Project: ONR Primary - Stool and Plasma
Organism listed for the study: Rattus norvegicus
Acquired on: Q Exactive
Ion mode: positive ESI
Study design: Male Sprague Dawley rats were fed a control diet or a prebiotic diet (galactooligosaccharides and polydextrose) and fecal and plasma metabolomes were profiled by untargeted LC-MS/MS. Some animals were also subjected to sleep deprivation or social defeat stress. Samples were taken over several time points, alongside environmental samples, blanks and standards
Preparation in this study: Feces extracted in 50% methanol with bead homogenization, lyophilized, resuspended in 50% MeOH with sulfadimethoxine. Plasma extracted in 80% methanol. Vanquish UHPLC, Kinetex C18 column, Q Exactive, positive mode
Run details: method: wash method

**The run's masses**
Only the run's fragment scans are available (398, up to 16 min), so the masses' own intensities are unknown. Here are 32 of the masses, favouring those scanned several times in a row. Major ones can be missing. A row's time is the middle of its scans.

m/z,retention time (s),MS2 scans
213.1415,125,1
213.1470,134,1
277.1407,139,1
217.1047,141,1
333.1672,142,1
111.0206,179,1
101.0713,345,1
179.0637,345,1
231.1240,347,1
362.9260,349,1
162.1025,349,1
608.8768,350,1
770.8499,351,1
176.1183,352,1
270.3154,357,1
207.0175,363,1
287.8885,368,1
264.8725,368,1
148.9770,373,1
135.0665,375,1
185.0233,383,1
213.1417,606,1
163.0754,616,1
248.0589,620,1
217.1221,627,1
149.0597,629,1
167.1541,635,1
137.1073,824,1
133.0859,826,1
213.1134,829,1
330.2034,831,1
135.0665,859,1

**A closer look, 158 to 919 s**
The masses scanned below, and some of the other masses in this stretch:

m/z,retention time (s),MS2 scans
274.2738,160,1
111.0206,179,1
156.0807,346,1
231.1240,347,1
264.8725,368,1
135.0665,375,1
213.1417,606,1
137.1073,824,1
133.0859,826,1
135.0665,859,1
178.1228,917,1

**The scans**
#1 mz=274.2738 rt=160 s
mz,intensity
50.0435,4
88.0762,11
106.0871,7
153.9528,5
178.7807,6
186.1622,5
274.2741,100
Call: Composition C16H36NO2+; not identified further.
Peaks:
- 88.0762 = C4H10NO+
- 106.0871 = C4H12NO2+
- 274.2741 = C16H36NO2+ (precursor)

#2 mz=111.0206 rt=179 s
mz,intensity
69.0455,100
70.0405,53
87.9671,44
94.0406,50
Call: Tentative composition C2H8O3P+. This scan alone may not settle the call.

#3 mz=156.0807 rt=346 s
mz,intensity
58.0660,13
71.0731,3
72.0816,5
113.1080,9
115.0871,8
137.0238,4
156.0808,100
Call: Tentative composition C11H10N+.

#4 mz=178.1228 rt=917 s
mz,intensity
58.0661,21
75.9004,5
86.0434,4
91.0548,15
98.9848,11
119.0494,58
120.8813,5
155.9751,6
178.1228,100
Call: Ion C11H16NO+, likely [M+H]+ of C11H15NO; structure open. This scan alone may not settle the call.
Peaks:
- 58.0661 = C3H8N+
- 91.0548 = C7H7+ (loss of C4H9NO)
- 119.0494 = C8H7O+ (loss of C3H9N)
- 178.1228 = C11H16NO+ (precursor)

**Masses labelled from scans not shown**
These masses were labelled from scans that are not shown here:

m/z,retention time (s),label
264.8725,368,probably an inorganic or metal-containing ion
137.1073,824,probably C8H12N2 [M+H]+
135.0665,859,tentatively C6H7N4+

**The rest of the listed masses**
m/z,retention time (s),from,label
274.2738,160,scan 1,C16H36NO2+
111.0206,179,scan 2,tentatively C2H8O3P+
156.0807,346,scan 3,tentatively C11H10N+
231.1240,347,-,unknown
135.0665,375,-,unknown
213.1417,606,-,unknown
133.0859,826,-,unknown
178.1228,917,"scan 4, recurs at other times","probably C11H15NO [M+H]+ (perhaps background, or a peak's tail)"